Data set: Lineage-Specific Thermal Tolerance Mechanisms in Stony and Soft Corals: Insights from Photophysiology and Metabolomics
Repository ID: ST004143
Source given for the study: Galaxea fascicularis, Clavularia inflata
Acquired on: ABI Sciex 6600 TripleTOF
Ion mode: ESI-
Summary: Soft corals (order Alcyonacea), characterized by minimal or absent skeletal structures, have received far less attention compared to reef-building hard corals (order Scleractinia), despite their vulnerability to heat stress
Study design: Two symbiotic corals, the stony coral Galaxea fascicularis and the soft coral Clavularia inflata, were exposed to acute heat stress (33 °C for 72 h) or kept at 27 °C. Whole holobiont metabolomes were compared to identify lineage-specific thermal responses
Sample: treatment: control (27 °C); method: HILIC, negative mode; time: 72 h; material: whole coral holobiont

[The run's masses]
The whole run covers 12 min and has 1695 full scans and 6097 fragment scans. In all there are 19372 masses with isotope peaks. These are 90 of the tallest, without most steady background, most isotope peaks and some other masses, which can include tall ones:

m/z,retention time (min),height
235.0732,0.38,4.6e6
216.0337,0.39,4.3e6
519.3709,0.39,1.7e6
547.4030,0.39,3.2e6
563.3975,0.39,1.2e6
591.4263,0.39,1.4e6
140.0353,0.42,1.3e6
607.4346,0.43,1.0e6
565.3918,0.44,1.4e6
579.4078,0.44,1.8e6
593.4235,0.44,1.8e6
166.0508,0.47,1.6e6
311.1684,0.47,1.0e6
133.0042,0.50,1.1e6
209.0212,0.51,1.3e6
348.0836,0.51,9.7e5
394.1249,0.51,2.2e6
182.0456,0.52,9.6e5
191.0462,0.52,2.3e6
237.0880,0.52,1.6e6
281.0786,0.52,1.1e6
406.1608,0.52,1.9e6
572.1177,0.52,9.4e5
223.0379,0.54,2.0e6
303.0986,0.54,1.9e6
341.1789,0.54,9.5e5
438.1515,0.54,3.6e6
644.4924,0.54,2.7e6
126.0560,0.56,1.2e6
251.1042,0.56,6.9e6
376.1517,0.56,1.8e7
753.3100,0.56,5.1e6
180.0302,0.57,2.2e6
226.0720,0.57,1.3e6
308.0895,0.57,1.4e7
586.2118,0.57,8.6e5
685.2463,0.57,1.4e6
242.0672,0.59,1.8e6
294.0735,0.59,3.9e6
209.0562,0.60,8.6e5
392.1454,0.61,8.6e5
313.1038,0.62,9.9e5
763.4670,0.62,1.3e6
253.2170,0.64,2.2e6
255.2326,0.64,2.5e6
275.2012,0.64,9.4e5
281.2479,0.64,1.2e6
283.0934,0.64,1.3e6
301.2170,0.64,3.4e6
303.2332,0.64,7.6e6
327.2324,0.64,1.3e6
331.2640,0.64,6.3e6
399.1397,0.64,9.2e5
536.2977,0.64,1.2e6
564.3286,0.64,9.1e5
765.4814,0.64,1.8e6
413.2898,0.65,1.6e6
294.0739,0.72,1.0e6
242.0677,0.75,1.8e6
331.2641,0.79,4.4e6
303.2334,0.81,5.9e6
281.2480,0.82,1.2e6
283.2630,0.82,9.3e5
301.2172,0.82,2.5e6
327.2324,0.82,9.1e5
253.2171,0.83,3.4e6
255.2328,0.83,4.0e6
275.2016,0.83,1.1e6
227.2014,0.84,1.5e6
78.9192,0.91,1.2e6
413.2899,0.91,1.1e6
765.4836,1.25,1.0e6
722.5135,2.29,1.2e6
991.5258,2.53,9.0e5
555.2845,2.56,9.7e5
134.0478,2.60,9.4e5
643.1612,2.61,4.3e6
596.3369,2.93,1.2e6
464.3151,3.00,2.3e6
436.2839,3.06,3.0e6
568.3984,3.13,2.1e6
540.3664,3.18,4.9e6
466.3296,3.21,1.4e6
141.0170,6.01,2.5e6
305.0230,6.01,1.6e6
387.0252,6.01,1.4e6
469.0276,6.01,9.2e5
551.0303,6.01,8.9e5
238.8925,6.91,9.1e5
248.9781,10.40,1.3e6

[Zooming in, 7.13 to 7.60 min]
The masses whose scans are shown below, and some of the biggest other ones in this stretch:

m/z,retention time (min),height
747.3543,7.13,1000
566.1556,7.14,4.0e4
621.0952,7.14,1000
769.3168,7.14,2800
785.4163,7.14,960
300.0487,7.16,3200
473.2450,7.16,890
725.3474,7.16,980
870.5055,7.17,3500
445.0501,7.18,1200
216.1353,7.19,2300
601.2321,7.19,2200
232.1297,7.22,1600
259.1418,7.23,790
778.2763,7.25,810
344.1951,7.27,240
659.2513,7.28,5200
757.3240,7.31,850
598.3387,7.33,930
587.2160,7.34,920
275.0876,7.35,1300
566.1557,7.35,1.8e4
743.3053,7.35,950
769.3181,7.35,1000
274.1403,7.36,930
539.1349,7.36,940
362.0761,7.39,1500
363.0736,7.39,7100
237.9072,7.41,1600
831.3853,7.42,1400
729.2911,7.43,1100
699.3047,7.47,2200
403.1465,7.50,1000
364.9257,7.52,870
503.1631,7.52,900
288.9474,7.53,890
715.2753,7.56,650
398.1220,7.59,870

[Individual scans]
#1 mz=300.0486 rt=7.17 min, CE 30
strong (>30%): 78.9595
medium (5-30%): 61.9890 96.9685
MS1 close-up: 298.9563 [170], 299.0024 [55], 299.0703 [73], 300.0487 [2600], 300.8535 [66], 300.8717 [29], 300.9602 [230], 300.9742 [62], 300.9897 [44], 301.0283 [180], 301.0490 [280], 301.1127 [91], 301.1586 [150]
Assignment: Likely N-Acetyl-glucosamine 1-phosphate, CC(=O)NC1C(OP(=O)(O)O)OC(CO)C(O)C1O or a close isomer (C8H16NO9P, [M-H]-).
Peak assignments:
78.9595 = O3P-
96.9685 = H2O4P-
Structure candidates for C8H16NO9P [M-H]-, most likely first:
N-Acetyl-glucosamine 1-phosphate, CC(=O)NC1C(OP(=O)(O)O)OC(CO)C(O)C1O (0.21)
CC(=O)C1(OP(=O)(O)O)OC(CO)C(O)C(O)C1N (0.04)
CC(=O)NC1C(O)C(CO)OC(OP(=O)(O)O)C1O (0.03)
other (0.72)

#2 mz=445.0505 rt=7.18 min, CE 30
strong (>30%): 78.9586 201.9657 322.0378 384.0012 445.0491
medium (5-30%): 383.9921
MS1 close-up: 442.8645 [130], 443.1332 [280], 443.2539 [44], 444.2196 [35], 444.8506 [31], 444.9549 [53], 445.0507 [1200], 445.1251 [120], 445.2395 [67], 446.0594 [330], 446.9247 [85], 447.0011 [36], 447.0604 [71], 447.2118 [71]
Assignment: Tentatively Cdp-ethanolamine, NCCOP(=O)(O)OP(=O)(O)OCC1OC(n2ccc(N)nc2=O)C(O)C1O (C11H20N4O11P2, [M-H]-). Class: Pyrimidine nucleotides.
Peak assignments:
78.9586 = O3P-
383.9921 = C10H12NO11P2- loss of CH7N3
384.0012 = C9H12N3O10P2- loss of C2H7NO
445.0491 = C11H19N4O11P2- precursor
Structure candidates for C11H20N4O11P2 [M-H]-, most likely first:
Cdp-ethanolamine, NCCOP(=O)(O)OP(=O)(O)OCC1OC(n2ccc(N)nc2=O)C(O)C1O (0.59)
NCCOP(=O)(OCC1OC(n2ccc(N)nc2=O)C(O)C1O)OP(=O)(O)O (0.14)
CC(N)OP(=O)(OCC1OC(n2ccc(N)nc2=O)C(O)C1O)OP(=O)(O)O (0.07)
other (0.20)

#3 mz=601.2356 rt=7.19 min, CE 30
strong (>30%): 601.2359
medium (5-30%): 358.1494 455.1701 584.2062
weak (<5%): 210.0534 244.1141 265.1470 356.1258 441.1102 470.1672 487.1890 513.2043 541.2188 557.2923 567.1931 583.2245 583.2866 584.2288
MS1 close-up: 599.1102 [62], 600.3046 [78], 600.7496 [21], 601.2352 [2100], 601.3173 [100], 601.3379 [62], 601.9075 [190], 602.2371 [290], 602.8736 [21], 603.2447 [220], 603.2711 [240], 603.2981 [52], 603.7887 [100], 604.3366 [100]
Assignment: Losses from the precursor: NH3 to 584.2062, H2O to 583.2245, C2H4O2 to 541.2188. Formula candidates: C25H37N4O13- 0.24; C32H33N4O8- 0.17. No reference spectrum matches.

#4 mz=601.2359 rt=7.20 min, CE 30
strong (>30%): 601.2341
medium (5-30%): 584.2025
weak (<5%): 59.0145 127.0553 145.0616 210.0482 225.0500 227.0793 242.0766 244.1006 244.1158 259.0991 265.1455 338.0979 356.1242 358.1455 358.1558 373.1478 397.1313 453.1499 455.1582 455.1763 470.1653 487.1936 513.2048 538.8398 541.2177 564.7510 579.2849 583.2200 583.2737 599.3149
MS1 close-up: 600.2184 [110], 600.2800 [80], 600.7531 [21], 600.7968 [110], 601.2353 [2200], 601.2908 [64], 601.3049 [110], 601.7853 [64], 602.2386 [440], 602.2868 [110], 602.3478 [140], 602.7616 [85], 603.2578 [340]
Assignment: Losses from the precursor: C2H4O2 to 541.2177, C6H10O4 to 455.1763. Fragments with one fitting formula: 59.0145 C2H3O2-. Formula candidates: C25H37N4O13- 0.09. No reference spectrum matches.

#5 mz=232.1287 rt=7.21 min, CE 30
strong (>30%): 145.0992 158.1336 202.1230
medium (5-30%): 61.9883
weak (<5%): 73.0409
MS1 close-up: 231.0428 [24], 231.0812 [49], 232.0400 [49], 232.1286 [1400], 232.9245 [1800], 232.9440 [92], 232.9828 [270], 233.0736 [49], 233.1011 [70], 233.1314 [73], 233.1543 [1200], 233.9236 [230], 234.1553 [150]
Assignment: Ion C9H18N3O4-, likely [M-H]- of C9H19N3O4; structure open. A better scan would help confirm this.
Peak assignments:
73.0409 = C2H5N2O-
145.0992 = C6H13N2O2- loss of C3H5NO2
Structure candidates for C9H19N3O4 [M-H]-, most likely first:
Lysinoalanine, (S,S)-, NC(CCCCNCC(N)C(=O)O)C(=O)O (0.12)
other (0.88)

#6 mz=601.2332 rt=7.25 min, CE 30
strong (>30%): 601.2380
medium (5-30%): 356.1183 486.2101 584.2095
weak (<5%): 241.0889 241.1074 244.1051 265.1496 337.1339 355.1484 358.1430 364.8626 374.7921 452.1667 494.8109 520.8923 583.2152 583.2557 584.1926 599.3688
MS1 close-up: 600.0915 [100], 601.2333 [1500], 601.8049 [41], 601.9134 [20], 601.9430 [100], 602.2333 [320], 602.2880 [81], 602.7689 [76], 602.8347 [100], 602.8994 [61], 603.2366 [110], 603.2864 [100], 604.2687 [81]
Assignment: Losses from the precursor: NH3 to 584.2095. Formula candidates: C25H37N4O13- 0.62; C37H33N2O6- 0.30. If right, neutral C25H38N4O13, [M-H]-. Under C25H37N4O13-: peaks explained: 584.2095 C25H34N3O13-, 486.2101 C21H32N3O10-, 452.1667 C20H26N3O9-, 356.1183 C12H22NO11-, 337.1339 C11H21N4O8-, 265.1496 C9H21N4O5-, 244.1051 C7H18NO8-, 241.0889 C15H13O3-. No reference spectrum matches.

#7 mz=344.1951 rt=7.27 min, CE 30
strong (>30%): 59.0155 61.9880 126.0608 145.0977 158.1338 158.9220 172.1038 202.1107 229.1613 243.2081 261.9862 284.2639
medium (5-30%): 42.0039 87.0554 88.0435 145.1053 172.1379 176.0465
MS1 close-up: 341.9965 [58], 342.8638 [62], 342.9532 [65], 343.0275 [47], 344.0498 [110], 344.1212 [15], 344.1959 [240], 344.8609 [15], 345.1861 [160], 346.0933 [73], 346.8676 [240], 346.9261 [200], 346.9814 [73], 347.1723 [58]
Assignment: Fragments with one fitting formula: 87.0554 C3H7N2O-, 59.0155 C2H3O2-. Formula: undetermined. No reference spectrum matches.

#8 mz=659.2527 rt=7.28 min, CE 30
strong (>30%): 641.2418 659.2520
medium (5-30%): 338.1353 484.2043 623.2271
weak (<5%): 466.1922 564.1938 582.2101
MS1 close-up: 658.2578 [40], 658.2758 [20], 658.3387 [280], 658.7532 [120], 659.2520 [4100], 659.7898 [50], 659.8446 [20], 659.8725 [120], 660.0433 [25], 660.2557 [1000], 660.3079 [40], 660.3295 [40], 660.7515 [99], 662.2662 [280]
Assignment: Ion C26H39N6O14-, likely [M-H]- of C26H40N6O14; structure open.
Peak assignments:
582.2101 = C24H32N5O12- loss of C2H7NO2
623.2271 = C26H35N6O12- loss of 2 H2O
641.2418 = C26H37N6O13- loss of H2O
659.2520 = C26H39N6O14- precursor

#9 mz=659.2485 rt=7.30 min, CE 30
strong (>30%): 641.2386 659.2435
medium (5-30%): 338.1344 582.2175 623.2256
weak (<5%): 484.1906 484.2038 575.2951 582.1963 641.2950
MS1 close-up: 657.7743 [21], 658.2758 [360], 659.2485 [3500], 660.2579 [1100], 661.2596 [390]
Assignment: Ion C26H39N6O14-, likely [M-H]- of C26H40N6O14; structure open.
Peak assignments:
623.2256 = C26H35N6O12- loss of 2 H2O
641.2386 = C26H37N6O13- loss of H2O

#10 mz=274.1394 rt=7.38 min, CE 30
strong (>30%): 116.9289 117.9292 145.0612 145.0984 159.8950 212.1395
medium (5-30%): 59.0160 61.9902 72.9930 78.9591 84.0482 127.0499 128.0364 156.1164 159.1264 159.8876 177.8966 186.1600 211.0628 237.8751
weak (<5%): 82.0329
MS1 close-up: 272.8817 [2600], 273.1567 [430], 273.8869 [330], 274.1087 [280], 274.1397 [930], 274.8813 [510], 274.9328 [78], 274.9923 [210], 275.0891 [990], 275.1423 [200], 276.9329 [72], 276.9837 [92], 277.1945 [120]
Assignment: Losses from the precursor: C5H7NO3 to 145.0984. Fragments with one fitting formula: 72.9930 C2HO3-. Formula: undetermined. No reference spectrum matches.

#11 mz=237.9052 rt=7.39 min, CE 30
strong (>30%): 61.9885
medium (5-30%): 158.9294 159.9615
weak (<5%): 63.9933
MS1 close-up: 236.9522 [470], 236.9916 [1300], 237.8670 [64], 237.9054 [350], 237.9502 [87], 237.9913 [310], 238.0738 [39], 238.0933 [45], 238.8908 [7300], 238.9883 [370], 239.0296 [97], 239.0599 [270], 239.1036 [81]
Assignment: Reads as inorganic or metal-containing ion. The spectrum may be mixed.

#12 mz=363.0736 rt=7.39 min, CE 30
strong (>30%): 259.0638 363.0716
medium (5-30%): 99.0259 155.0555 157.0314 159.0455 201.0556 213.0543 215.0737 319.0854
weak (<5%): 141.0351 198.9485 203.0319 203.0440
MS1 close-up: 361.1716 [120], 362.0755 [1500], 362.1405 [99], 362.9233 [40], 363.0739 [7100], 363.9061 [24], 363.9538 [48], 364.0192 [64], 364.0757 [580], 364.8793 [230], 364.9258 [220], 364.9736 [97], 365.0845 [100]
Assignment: Losses from the precursor: CO2 to 319.0854. Formula candidates: C16H16N2O6P- 0.38. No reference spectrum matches.

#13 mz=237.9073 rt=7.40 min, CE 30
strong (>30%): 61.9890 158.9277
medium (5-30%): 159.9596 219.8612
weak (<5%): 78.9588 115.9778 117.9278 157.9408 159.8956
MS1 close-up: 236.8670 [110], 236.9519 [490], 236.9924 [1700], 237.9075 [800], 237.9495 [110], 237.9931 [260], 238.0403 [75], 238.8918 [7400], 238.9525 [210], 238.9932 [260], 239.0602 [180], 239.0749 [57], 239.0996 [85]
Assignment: Reads as inorganic or metal-containing ion.

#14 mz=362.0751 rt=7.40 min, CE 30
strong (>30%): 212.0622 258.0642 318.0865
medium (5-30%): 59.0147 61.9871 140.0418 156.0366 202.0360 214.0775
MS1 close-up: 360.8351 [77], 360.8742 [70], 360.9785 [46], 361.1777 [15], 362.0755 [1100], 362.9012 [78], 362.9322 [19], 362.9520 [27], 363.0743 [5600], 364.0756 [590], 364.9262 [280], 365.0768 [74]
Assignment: Losses from the precursor: CO2 to 318.0865. Fragments with one fitting formula: 59.0147 C2H3O2-. Formula: undetermined. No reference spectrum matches.

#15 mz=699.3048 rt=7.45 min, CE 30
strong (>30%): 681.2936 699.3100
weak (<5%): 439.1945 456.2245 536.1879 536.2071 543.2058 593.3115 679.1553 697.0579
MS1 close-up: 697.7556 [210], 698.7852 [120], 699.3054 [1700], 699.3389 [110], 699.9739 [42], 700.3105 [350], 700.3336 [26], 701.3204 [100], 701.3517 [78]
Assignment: Losses from the precursor: H2O to 681.2936. Formula candidates: C37H47O13- 0.42. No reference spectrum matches.

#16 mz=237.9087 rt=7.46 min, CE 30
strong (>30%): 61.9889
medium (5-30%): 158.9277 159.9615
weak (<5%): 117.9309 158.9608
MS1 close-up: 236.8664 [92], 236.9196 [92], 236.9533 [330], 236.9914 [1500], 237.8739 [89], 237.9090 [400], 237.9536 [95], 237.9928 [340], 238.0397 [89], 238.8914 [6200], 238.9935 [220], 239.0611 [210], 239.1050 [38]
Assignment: Reads as inorganic or metal-containing ion. The spectrum may be mixed.

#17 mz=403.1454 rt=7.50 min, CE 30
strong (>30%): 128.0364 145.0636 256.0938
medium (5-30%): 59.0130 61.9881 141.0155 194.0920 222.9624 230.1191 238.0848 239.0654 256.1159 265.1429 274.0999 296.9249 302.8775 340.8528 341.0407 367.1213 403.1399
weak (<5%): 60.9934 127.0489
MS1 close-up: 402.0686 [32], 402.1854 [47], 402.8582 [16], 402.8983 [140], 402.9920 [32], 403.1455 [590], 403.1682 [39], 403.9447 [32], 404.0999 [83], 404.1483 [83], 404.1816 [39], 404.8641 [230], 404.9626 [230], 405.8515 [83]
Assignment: Composition C15H23N4O9-; not identified further.
Peak assignments:
59.0130 = C2H3O2-
60.9934 = CHO3-
128.0364 = C5H6NO3-
194.0920 = C9H12N3O2-
230.1191 = C14H16NO2-
238.0848 = C10H12N3O4-
256.0938 = C10H14N3O5-
367.1213 = C15H19N4O7- loss of 2 H2O

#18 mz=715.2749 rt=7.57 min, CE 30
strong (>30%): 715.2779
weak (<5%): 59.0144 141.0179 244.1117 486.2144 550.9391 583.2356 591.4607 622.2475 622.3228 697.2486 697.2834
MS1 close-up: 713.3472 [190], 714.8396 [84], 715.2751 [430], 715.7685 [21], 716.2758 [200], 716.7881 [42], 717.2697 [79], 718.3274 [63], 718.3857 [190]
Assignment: Losses from the precursor: C5H8O4 to 583.2356. Fragments with one fitting formula: 59.0144 C2H3O2-. Formula: undetermined. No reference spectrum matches.

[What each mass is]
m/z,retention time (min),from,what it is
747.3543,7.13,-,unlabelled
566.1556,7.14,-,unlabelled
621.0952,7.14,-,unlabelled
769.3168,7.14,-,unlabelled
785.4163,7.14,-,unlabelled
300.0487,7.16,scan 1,"likely N-Acetyl-glucosamine 1-phosphate or an isomer, C8H16NO9P [M-H]-"
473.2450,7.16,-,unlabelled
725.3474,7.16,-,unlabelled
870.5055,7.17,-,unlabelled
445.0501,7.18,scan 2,"tentatively Cdp-ethanolamine, C11H20N4O11P2 [M-H]-"
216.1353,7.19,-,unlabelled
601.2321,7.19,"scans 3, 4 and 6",unlabelled
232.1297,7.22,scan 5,probably C9H19N3O4 [M-H]-
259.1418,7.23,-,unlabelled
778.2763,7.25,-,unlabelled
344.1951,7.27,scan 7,unlabelled
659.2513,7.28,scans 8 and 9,probably C26H40N6O14 [M-H]-
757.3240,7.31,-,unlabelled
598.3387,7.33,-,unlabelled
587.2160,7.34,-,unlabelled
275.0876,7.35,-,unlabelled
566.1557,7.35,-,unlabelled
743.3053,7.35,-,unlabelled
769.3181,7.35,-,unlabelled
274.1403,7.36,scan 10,unlabelled
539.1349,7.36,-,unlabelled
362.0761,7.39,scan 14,unlabelled
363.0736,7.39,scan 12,unlabelled
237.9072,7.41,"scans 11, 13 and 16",probably an inorganic or metal-containing ion
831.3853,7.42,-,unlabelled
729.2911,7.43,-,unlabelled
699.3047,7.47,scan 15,unlabelled
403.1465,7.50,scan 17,C15H23N4O9-
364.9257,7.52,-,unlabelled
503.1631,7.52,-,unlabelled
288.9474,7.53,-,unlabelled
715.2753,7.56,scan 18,unlabelled
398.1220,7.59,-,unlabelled